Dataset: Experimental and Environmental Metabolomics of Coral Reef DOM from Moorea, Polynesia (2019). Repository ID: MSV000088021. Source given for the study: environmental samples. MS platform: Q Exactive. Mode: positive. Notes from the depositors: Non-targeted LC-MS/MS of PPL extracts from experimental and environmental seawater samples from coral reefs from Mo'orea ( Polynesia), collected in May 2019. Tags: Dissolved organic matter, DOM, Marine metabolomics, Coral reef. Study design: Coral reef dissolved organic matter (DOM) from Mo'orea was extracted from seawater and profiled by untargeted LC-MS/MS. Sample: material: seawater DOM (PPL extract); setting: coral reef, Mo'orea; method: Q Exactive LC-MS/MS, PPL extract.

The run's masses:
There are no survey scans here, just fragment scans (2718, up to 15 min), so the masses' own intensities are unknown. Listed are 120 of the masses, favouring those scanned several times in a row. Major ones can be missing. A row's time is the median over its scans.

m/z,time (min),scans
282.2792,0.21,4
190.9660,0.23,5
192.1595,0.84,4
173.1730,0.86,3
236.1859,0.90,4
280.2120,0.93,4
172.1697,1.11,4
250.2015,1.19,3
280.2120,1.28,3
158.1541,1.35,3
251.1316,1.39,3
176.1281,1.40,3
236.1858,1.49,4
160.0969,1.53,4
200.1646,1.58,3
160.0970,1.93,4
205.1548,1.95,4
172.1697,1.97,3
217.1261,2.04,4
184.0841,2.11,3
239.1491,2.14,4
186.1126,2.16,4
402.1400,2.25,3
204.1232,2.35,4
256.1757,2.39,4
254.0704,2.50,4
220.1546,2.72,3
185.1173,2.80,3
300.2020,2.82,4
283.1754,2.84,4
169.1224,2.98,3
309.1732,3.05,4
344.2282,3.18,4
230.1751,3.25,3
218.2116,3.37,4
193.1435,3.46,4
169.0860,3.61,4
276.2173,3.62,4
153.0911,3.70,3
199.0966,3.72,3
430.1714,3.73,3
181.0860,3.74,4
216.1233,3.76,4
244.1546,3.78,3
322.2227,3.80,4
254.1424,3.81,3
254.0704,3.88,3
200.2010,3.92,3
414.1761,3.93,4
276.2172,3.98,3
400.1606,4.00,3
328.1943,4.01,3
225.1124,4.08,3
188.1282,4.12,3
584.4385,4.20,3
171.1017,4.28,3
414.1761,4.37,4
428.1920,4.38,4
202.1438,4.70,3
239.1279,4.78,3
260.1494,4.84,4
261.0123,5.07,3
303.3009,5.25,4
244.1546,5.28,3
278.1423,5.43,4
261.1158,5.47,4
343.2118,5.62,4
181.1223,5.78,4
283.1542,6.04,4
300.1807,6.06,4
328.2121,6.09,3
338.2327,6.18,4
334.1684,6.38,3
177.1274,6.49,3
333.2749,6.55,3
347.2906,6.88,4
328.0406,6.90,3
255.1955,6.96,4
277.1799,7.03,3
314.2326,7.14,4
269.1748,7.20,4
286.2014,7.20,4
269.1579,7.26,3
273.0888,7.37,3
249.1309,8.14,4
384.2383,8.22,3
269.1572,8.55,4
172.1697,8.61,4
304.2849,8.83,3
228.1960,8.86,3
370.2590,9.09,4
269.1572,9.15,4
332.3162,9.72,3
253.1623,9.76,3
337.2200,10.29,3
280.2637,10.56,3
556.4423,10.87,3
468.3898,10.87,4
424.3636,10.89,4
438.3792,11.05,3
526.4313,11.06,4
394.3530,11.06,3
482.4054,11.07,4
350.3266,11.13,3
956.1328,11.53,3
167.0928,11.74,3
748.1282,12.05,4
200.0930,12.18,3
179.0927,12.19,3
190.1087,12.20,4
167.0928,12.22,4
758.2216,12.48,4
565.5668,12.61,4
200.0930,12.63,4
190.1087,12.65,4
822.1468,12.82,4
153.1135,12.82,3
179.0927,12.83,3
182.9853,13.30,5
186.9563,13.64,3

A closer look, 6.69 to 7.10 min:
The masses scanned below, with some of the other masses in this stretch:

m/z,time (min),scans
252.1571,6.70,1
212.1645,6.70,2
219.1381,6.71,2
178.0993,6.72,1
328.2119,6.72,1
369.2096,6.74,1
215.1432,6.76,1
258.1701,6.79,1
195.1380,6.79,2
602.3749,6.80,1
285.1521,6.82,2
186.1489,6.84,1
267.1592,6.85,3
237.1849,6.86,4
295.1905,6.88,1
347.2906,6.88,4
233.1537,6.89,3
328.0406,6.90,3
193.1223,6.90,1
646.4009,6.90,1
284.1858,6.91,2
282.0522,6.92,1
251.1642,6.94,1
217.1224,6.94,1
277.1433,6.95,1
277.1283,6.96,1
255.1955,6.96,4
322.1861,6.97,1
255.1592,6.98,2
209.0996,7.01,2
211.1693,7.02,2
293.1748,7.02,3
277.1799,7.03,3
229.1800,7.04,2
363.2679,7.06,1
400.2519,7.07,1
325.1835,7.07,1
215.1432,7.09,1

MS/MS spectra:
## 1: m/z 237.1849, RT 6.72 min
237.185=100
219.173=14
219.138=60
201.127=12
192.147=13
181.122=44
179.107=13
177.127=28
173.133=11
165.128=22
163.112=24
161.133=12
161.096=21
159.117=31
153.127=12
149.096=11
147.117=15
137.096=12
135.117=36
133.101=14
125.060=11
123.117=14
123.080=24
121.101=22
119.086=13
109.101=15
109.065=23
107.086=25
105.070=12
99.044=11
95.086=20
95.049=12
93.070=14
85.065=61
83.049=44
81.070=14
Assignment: Ion formula C15H25O2+; adduct and structure open. Confidence 1.00.
Peak formulas, by exact mass: 81.070 C6H9+; 83.049 C5H7O+; 85.065 C5H9O+; 93.070 C7H9+; 95.049 C6H7O+; 95.086 C7H11+; 99.044 C5H7O2+; 105.070 C8H9+; 107.086 C8H11+; 109.065 C7H9O+; 109.101 C8H13+; 119.086 C9H11+; 123.117 C9H15+; 125.060 C7H9O2+; 133.101 C10H13+; 135.117 C10H15+; 137.096 C9H13O+; 147.117 C11H15+ (C4H10O2 lost); 149.096 C10H13O+ (C5H12O lost); 153.127 C10H17O+ (C5H8O lost); 159.117 C12H15+; 161.133 C12H17+ (C3H8O2 lost); 163.112 C11H15O+ (C4H10O lost); 165.128 C11H17O+ (C4H8O lost); 173.133 C13H17+; 177.127 C12H17O+ (C3H8O lost); 179.107 C11H15O2+ (C4H10 lost); 181.122 C11H17O2+ (C4H8 lost); 237.185 C15H25O2+ precursor

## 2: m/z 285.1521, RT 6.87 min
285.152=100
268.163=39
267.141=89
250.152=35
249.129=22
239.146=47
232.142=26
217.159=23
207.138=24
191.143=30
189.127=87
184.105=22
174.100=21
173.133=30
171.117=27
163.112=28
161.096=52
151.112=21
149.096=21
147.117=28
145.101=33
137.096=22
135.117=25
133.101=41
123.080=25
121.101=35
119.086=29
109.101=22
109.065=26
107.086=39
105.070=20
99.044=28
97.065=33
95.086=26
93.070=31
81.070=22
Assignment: Ion formula C15H25O3S+; adduct and structure open. Confidence 0.95.
Peak formulas, by exact mass: 81.070 C6H9+; 93.070 C7H9+; 95.086 C7H11+; 97.065 C6H9O+; 99.044 C5H7O2+; 105.070 C8H9+; 107.086 C8H11+; 109.065 C7H9O+; 109.101 C8H13+; 119.086 C9H11+; 133.101 C10H13+; 135.117 C10H15+; 137.096 C9H13O+; 145.101 C11H13+; 147.117 C11H15+; 149.096 C10H13O+; 151.112 C10H15O+; 161.096 C11H13O+; 163.112 C11H15O+; 171.117 C13H15+; 173.133 C13H17+; 189.127 C13H17O+; 191.143 C13H19O+ (C2H6O2S lost); 207.138 C13H19O2+ (C2H6OS lost); 217.159 C15H21O+; 239.146 C14H23OS+ (CH2O2 lost); 267.141 C15H23O2S+ (H2O lost); 285.152 C15H25O3S+ precursor

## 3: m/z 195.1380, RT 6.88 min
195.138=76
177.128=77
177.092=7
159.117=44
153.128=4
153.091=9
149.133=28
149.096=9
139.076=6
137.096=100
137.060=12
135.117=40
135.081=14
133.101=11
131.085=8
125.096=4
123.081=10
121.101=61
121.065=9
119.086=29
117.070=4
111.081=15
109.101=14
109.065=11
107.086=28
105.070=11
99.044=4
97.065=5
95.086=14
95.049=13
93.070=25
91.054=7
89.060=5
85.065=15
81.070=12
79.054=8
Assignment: Ion formula C12H19O2+; adduct and structure open. Confidence 1.00.
Peak formulas, by exact mass: 79.054 C6H7+; 81.070 C6H9+; 85.065 C5H9O+; 91.054 C7H7+; 93.070 C7H9+; 95.049 C6H7O+; 95.086 C7H11+; 97.065 C6H9O+ (C6H10O lost); 99.044 C5H7O2+ (C7H12 lost); 105.070 C8H9+ (C4H10O2 lost); 107.086 C8H11+ (C4H8O2 lost); 109.065 C7H9O+ (C5H10O lost); 109.101 C8H13+ (C4H6O2 lost); 111.081 C7H11O+ (C5H8O lost); 117.070 C9H9+; 119.086 C9H11+ (C3H8O2 lost); 121.065 C8H9O+ (C4H10O lost); 125.096 C8H13O+ (C4H6O lost); 131.085 C10H11+; 133.101 C10H13+ (C2H6O2 lost); 135.081 C9H11O+ (C3H8O lost); 135.117 C10H15+ (C2H4O2 lost); 137.060 C8H9O2+ (C4H10 lost); 137.096 C9H13O+ (C3H6O lost); 139.076 C8H11O2+ (C4H8 lost); 149.096 C10H13O+ (C2H6O lost); 149.133 C11H17+ (CH2O2 lost); 153.091 C9H13O2+ (C3H6 lost); 153.128 C10H17O+ (C2H2O lost); 159.117 C12H15+ (2 H2O lost); 177.128 C12H17O+ (H2O lost); 195.138 C12H19O2+ precursor

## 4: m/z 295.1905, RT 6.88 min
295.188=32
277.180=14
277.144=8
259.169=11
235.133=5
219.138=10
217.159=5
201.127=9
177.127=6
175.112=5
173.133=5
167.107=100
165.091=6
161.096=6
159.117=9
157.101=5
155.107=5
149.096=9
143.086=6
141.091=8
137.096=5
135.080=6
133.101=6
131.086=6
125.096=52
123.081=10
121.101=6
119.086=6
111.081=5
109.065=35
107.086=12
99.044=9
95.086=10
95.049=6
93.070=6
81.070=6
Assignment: C17H27O4+; most likely C17H26O4 as [M+H]+. No structure assigned. Confidence 0.85.
Peak formulas, by exact mass: 81.070 C6H9+; 93.070 C7H9+; 95.049 C6H7O+; 95.086 C7H11+; 99.044 C5H7O2+; 107.086 C8H11+; 109.065 C7H9O+; 111.081 C7H11O+; 119.086 C9H11+; 125.096 C8H13O+; 131.086 C10H11+; 133.101 C10H13+; 135.080 C9H11O+; 137.096 C9H13O+; 141.091 C8H13O2+; 143.086 C11H11+; 149.096 C10H13O+; 155.107 C9H15O2+; 157.101 C12H13+; 159.117 C12H15+; 161.096 C11H13O+; 165.091 C10H13O2+; 167.107 C10H15O2+; 173.133 C13H17+; 175.112 C12H15O+; 177.127 C12H17O+; 201.127 C14H17O+; 217.159 C15H21O+ (C2H6O3 lost); 219.138 C14H19O2+ (C3H8O2 lost); 235.133 C14H19O3+ (C3H8O lost); 259.169 C17H23O2+ (2 H2O lost); 277.180 C17H25O3+ (H2O lost); 295.188 C17H27O4+ precursor

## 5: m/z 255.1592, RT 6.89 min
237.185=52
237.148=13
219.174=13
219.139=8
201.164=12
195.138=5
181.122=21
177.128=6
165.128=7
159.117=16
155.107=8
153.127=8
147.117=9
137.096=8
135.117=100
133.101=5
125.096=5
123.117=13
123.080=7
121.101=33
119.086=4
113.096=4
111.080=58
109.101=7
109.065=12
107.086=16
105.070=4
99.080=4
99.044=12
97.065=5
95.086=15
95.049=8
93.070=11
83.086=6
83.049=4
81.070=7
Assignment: Ion formula C14H23O4+; adduct and structure open. Confidence 0.97.
Peak formulas, by exact mass: 81.070 C6H9+; 83.049 C5H7O+; 83.086 C6H11+; 93.070 C7H9+; 95.049 C6H7O+; 95.086 C7H11+; 97.065 C6H9O+; 99.044 C5H7O2+; 99.080 C6H11O+; 107.086 C8H11+; 109.065 C7H9O+; 109.101 C8H13+; 111.080 C7H11O+; 113.096 C7H13O+; 119.086 C9H11+; 123.117 C9H15+; 125.096 C8H13O+; 133.101 C10H13+; 135.117 C10H15+; 137.096 C9H13O+; 147.117 C11H15+; 153.127 C10H17O+; 155.107 C9H15O2+; 159.117 C12H15+; 165.128 C11H17O+ (C3H6O3 lost); 177.128 C12H17O+ (C2H6O3 lost); 181.122 C11H17O2+ (C3H6O2 lost); 195.138 C12H19O2+ (C2H4O2 lost); 219.139 C14H19O2+ (2 H2O lost); 237.148 C14H21O3+ (H2O lost)

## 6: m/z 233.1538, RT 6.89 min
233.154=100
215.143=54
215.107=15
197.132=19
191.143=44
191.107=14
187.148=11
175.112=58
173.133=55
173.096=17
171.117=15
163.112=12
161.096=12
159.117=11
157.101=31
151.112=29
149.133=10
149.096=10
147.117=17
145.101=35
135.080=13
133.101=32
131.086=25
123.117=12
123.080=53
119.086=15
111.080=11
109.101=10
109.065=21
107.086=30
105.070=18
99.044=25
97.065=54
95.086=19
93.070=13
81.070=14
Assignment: Ion formula C15H21O2+; adduct and structure open. Confidence 1.00.
Peak formulas, by exact mass: 81.070 C6H9+; 93.070 C7H9+; 95.086 C7H11+; 97.065 C6H9O+; 99.044 C5H7O2+; 105.070 C8H9+; 107.086 C8H11+; 109.065 C7H9O+; 109.101 C8H13+; 111.080 C7H11O+; 119.086 C9H11+; 123.117 C9H15+; 131.086 C10H11+; 133.101 C10H13+; 135.080 C9H11O+ (C6H10O lost); 145.101 C11H13+ (C4H8O2 lost); 147.117 C11H15+ (C4H6O2 lost); 149.096 C10H13O+ (C5H8O lost); 149.133 C11H17+ (C4H4O2 lost); 151.112 C10H15O+ (C5H6O lost); 157.101 C12H13+ (C3H8O2 lost); 159.117 C12H15+ (C3H6O2 lost); 161.096 C11H13O+ (C4H8O lost); 163.112 C11H15O+ (C4H6O lost); 171.117 C13H15+ (C2H6O2 lost); 173.096 C12H13O+ (C3H8O lost); 173.133 C13H17+ (C2H4O2 lost); 175.112 C12H15O+ (C3H6O lost); 187.148 C14H19+ (CH2O2 lost); 191.107 C12H15O2+ (C3H6 lost); 191.143 C13H19O+ (C2H2O lost); 197.132 C15H17+ (2 H2O lost); 215.143 C15H19O+ (H2O lost); 233.154 C15H21O2+ precursor

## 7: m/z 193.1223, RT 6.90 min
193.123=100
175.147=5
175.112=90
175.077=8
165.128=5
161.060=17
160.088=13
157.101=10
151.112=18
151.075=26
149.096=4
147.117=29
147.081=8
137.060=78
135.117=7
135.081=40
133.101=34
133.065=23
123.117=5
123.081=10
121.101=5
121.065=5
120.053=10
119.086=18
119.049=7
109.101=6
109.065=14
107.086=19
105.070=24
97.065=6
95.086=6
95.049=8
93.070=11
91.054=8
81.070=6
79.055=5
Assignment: Ion formula C12H17O2+; adduct and structure open. Confidence 1.00.
Peak formulas, by exact mass: 79.055 C6H7+; 81.070 C6H9+; 91.054 C7H7+; 93.070 C7H9+; 95.049 C6H7O+ (C6H10O lost); 95.086 C7H11+ (C5H6O2 lost); 97.065 C6H9O+ (C6H8O lost); 105.070 C8H9+ (C4H8O2 lost); 107.086 C8H11+ (C4H6O2 lost); 109.065 C7H9O+ (C5H8O lost); 109.101 C8H13+ (C4H4O2 lost); 119.049 C8H7O+ (C4H10O lost); 119.086 C9H11+ (C3H6O2 lost); 121.065 C8H9O+ (C4H8O lost); 123.117 C9H15+ (C3H2O2 lost); 133.065 C9H9O+ (C3H8O lost); 133.101 C10H13+ (C2H4O2 lost); 135.081 C9H11O+ (C3H6O lost); 135.117 C10H15+ (C2H2O2 lost); 137.060 C8H9O2+ (C4H8 lost); 147.081 C10H11O+ (C2H6O lost); 147.117 C11H15+ (CH2O2 lost); 149.096 C10H13O+ (C2H4O lost); 151.075 C9H11O2+ (C3H6 lost); 151.112 C10H15O+ (C2H2O lost); 157.101 C12H13+ (2 H2O lost); 160.088 C11H12O+•; 165.128 C11H17O+ (CO lost); 175.112 C12H15O+ (H2O lost); 193.123 C12H17O2+ precursor

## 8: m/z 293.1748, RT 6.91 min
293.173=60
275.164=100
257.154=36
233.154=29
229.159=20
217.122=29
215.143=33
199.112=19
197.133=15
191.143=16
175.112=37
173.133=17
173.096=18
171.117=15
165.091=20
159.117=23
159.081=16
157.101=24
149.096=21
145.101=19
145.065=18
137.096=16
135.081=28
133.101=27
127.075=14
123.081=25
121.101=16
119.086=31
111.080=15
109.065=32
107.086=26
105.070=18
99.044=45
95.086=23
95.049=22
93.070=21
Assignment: Ion formula C17H25O4+; adduct and structure open. Confidence 0.99.
Peak formulas, by exact mass: 93.070 C7H9+; 95.049 C6H7O+; 95.086 C7H11+; 99.044 C5H7O2+; 105.070 C8H9+; 107.086 C8H11+; 109.065 C7H9O+; 111.080 C7H11O+; 119.086 C9H11+; 127.075 C7H11O2+; 133.101 C10H13+; 135.081 C9H11O+; 137.096 C9H13O+; 145.065 C10H9O+; 145.101 C11H13+; 149.096 C10H13O+; 157.101 C12H13+; 159.081 C11H11O+; 159.117 C12H15+; 165.091 C10H13O2+; 171.117 C13H15+; 173.096 C12H13O+; 173.133 C13H17+; 175.112 C12H15O+; 191.143 C13H19O+; 197.133 C15H17+; 199.112 C14H15O+; 215.143 C15H19O+ (C2H6O3 lost); 217.122 C14H17O2+ (C3H8O2 lost); 229.159 C16H21O+ (CH2O2 + H2O lost); 233.154 C15H21O2+ (C2H4O2 lost); 257.154 C17H21O2+ (2 H2O lost); 275.164 C17H23O3+ (H2O lost); 293.173 C17H25O4+ precursor

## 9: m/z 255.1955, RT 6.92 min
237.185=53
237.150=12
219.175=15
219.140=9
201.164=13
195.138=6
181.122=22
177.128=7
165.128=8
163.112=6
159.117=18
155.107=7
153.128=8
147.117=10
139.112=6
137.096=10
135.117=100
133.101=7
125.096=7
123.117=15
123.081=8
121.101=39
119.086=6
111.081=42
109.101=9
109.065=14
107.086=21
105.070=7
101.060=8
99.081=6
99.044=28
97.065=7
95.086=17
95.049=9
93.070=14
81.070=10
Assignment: C15H27O3+; most likely C15H26O3 as [M+H]+. No structure assigned. Confidence 0.90.
Peak formulas, by exact mass: 81.070 C6H9+; 93.070 C7H9+; 95.049 C6H7O+; 95.086 C7H11+; 97.065 C6H9O+; 99.044 C5H7O2+; 99.081 C6H11O+; 101.060 C5H9O2+; 105.070 C8H9+; 107.086 C8H11+; 109.065 C7H9O+; 109.101 C8H13+; 111.081 C7H11O+; 119.086 C9H11+; 123.117 C9H15+; 125.096 C8H13O+; 133.101 C10H13+; 135.117 C10H15+; 137.096 C9H13O+; 139.112 C9H15O+; 153.128 C10H17O+; 155.107 C9H15O2+; 159.117 C12H15+; 165.128 C11H17O+ (C4H10O2 lost); 177.128 C12H17O+; 181.122 C11H17O2+ (C4H10O lost); 195.138 C12H19O2+ (C3H8O lost); 201.164 C15H21+ (3 H2O lost); 219.175 C15H23O+ (2 H2O lost); 237.185 C15H25O2+ (H2O lost)

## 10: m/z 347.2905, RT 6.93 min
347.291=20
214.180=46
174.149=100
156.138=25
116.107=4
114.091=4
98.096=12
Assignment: Ion formula C18H39N2O4+; adduct and structure open. Confidence 0.92.
Peak formulas, by exact mass: 98.096 C6H12N+; 116.107 C6H14NO+; 156.138 C9H18NO+; 174.149 C9H20NO2+; 214.180 C12H24NO2+; 347.291 C18H39N2O4+ precursor

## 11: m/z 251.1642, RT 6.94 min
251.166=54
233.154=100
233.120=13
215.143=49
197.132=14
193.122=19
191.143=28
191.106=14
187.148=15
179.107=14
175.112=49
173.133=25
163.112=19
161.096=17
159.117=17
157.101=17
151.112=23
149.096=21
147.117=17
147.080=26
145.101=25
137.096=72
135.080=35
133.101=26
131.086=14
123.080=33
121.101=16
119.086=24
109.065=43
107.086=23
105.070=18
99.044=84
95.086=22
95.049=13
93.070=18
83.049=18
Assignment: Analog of Isopetasol (CC(C)=C1CC2(C)C(=CC1=O)CCC(O)C2C); mass difference +15.9949, +O. That gives C15H22O3 ([M+H]+). The formula is firmer than the structure.
Peak formulas, by exact mass: 83.049 C5H7O+; 93.070 C7H9+; 95.049 C6H7O+; 95.086 C7H11+; 105.070 C8H9+; 107.086 C8H11+; 109.065 C7H9O+; 119.086 C9H11+; 131.086 C10H11+; 133.101 C10H13+; 135.080 C9H11O+; 137.096 C9H13O+; 145.101 C11H13+; 147.080 C10H11O+; 147.117 C11H15+; 149.096 C10H13O+; 151.112 C10H15O+; 157.101 C12H13+; 159.117 C12H15+ (C3H8O3 lost); 161.096 C11H13O+ (C4H10O2 lost); 163.112 C11H15O+ (C4H8O2 lost); 175.112 C12H15O+ (C3H8O2 lost); 179.107 C11H15O2+ (C4H8O lost); 191.106 C12H15O2+ (C3H8O lost); 191.143 C13H19O+ (C2H4O2 lost); 215.143 C15H19O+ (2 H2O lost); 233.154 C15H21O2+ (H2O lost); 251.166 C15H23O3+ precursor

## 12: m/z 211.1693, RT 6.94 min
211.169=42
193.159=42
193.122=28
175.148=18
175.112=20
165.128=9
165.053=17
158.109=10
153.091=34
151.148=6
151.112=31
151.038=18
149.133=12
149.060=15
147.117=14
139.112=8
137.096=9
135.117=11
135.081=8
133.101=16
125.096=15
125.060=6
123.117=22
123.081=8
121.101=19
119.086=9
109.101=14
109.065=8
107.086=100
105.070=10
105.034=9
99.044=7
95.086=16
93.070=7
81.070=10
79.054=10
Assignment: Ion formula C13H23O2+; adduct and structure open. Confidence 1.00.
Peak formulas, by exact mass: 79.054 C6H7+; 81.070 C6H9+; 93.070 C7H9+; 95.086 C7H11+; 99.044 C5H7O2+; 105.070 C8H9+; 107.086 C8H11+; 109.065 C7H9O+; 109.101 C8H13+; 123.117 C9H15+ (C4H8O2 lost); 125.060 C7H9O2+ (C6H14 lost); 125.096 C8H13O+ (C5H10O lost); 133.101 C10H13+; 135.117 C10H15+ (C3H8O2 lost); 137.096 C9H13O+ (C4H10O lost); 139.112 C9H15O+ (C4H8O lost); 147.117 C11H15+; 149.133 C11H17+ (C2H6O2 lost); 151.112 C10H15O+ (C3H8O lost); 151.148 C11H19+ (C2H4O2 lost); 153.091 C9H13O2+ (C4H10 lost); 165.128 C11H17O+ (C2H6O lost); 175.148 C13H19+ (2 H2O lost); 193.159 C13H21O+ (H2O lost); 211.169 C13H23O2+ precursor

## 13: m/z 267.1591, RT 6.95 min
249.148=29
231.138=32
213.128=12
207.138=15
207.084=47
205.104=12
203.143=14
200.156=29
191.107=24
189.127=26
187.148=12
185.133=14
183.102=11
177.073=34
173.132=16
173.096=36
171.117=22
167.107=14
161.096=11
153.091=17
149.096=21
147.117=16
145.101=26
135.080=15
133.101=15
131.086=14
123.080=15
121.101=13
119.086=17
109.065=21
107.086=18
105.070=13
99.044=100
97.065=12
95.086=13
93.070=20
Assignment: Ion formula C15H23O4+; adduct and structure open. Confidence 1.00.
Candidates, with the chance of each: Dihydroartemisinin, CC1CCC2C(C)C(O)OC3OC4(C)CCC1C32OO4 as [M+H-H2O]+ (0.05); CC1=COC2OC3(C)CCC4C(C)CCC1C24OO3 as [M+H]+ (0.05); other (0.90)
Peak formulas, by exact mass: 93.070 C7H9+; 95.086 C7H11+; 97.065 C6H9O+; 99.044 C5H7O2+; 105.070 C8H9+; 107.086 C8H11+; 109.065 C7H9O+; 119.086 C9H11+; 131.086 C10H11+; 133.101 C10H13+; 135.080 C9H11O+; 145.101 C11H13+; 147.117 C11H15+; 149.096 C10H13O+; 153.091 C9H13O2+; 161.096 C11H13O+; 167.107 C10H15O2+; 171.117 C13H15+; 173.096 C12H13O+; 173.132 C13H17+ (C2H6O4 lost); 183.102 C10H15O3+ (C5H8O lost); 185.133 C14H17+; 187.148 C14H19+ (CH4O4 lost); 189.127 C13H17O+ (C2H6O3 lost); 191.107 C12H15O2+ (C3H8O2 lost); 203.143 C14H19O+ (CH2O2 + H2O lost); 207.138 C13H19O2+ (C2H4O2 lost); 213.128 C15H17O+ (3 H2O lost); 231.138 C15H19O2+ (2 H2O lost)

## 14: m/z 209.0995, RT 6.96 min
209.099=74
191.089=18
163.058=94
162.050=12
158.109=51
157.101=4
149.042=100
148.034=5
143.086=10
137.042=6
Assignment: Ion formula C12H17OS+; adduct and structure open. Confidence 1.00.
Peak formulas, by exact mass: 137.042 C8H9S+ (C4H8O lost); 143.086 C11H11+; 149.042 C9H9S+ (C3H8O lost); 158.109 C12H14+•; 162.050 C10H10S+•; 163.058 C10H11S+ (C2H6O lost); 191.089 C12H15S+ (H2O lost); 209.099 C12H17OS+ precursor

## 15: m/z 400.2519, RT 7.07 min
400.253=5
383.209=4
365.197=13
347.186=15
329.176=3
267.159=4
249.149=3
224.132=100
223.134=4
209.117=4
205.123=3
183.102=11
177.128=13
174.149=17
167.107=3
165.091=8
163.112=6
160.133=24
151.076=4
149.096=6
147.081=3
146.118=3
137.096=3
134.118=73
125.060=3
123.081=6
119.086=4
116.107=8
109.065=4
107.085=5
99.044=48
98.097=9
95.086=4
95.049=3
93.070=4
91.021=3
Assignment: Ranked ion formulas (unconfirmed): C21H38NO4S+ 0.88. Top candidate: [M+H]+ of C21H37NO4S. If C21H38NO4S+: peaks explained: 224.132 C9H22NO3S+, 223.134 C13H19O3+, 209.117 C12H17O3+, 183.102 C10H15O3+, 177.128 C12H17O+, 174.149 C9H20NO2+, 165.091 C10H13O2+, 163.112 C11H15O+, 160.133 C8H18NO2+, 149.096 C10H13O+, 134.118 C6H16NO2+, 116.107 C6H14NO+, 109.065 C7H9O+, 107.085 C8H11+, 99.044 C5H7O2+, 98.097 C6H12N+, 95.086 C7H11+.

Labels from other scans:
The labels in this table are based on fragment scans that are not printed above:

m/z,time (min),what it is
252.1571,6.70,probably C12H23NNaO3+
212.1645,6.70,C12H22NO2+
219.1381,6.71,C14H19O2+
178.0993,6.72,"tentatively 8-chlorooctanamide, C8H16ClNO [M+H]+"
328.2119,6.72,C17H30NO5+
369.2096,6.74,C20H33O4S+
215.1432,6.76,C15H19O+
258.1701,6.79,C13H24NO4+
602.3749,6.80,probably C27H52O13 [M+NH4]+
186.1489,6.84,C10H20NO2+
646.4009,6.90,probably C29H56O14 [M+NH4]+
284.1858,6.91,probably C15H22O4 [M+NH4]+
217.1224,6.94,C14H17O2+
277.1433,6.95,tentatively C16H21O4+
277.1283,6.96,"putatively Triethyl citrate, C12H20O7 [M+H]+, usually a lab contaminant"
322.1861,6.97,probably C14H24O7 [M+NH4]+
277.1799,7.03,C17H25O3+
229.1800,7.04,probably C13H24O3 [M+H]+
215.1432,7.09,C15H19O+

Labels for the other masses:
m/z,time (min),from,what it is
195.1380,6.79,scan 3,C12H19O2+
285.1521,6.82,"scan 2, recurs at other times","C15H25O3S+ (perhaps background, or a peak's tail)"
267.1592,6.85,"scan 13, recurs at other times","C15H23O4+ (perhaps background, or a peak's tail)"
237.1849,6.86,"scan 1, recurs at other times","C15H25O2+ (perhaps background, or a peak's tail)"
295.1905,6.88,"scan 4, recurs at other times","probably C17H26O4 [M+H]+ (perhaps background, or a peak's tail)"
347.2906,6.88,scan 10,C18H39N2O4+
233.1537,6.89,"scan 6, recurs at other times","C15H21O2+ (perhaps background, or a peak's tail)"
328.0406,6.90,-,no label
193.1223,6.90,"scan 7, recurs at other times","C12H17O2+ (perhaps background, or a peak's tail)"
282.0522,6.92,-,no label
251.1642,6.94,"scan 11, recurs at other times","probably C15H22O3 [M+H]+ (perhaps background, or a peak's tail)"
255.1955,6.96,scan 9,probably C15H26O3 [M+H]+
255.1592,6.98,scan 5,C14H23O4+
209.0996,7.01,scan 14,C12H17OS+
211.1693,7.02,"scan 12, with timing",probably [M+H-H2O]+ of the molecule that gives 229.1800 (C13H24O3)
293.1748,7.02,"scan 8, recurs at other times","C17H25O4+ (perhaps background, or a peak's tail)"
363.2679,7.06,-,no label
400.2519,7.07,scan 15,no label
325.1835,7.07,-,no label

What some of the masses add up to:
- At 7.04 min, 2 masses probably come from one molecule, C13H24O3: 229.1800 [M+H]+ and 211.1693 [M+H-H2O]+.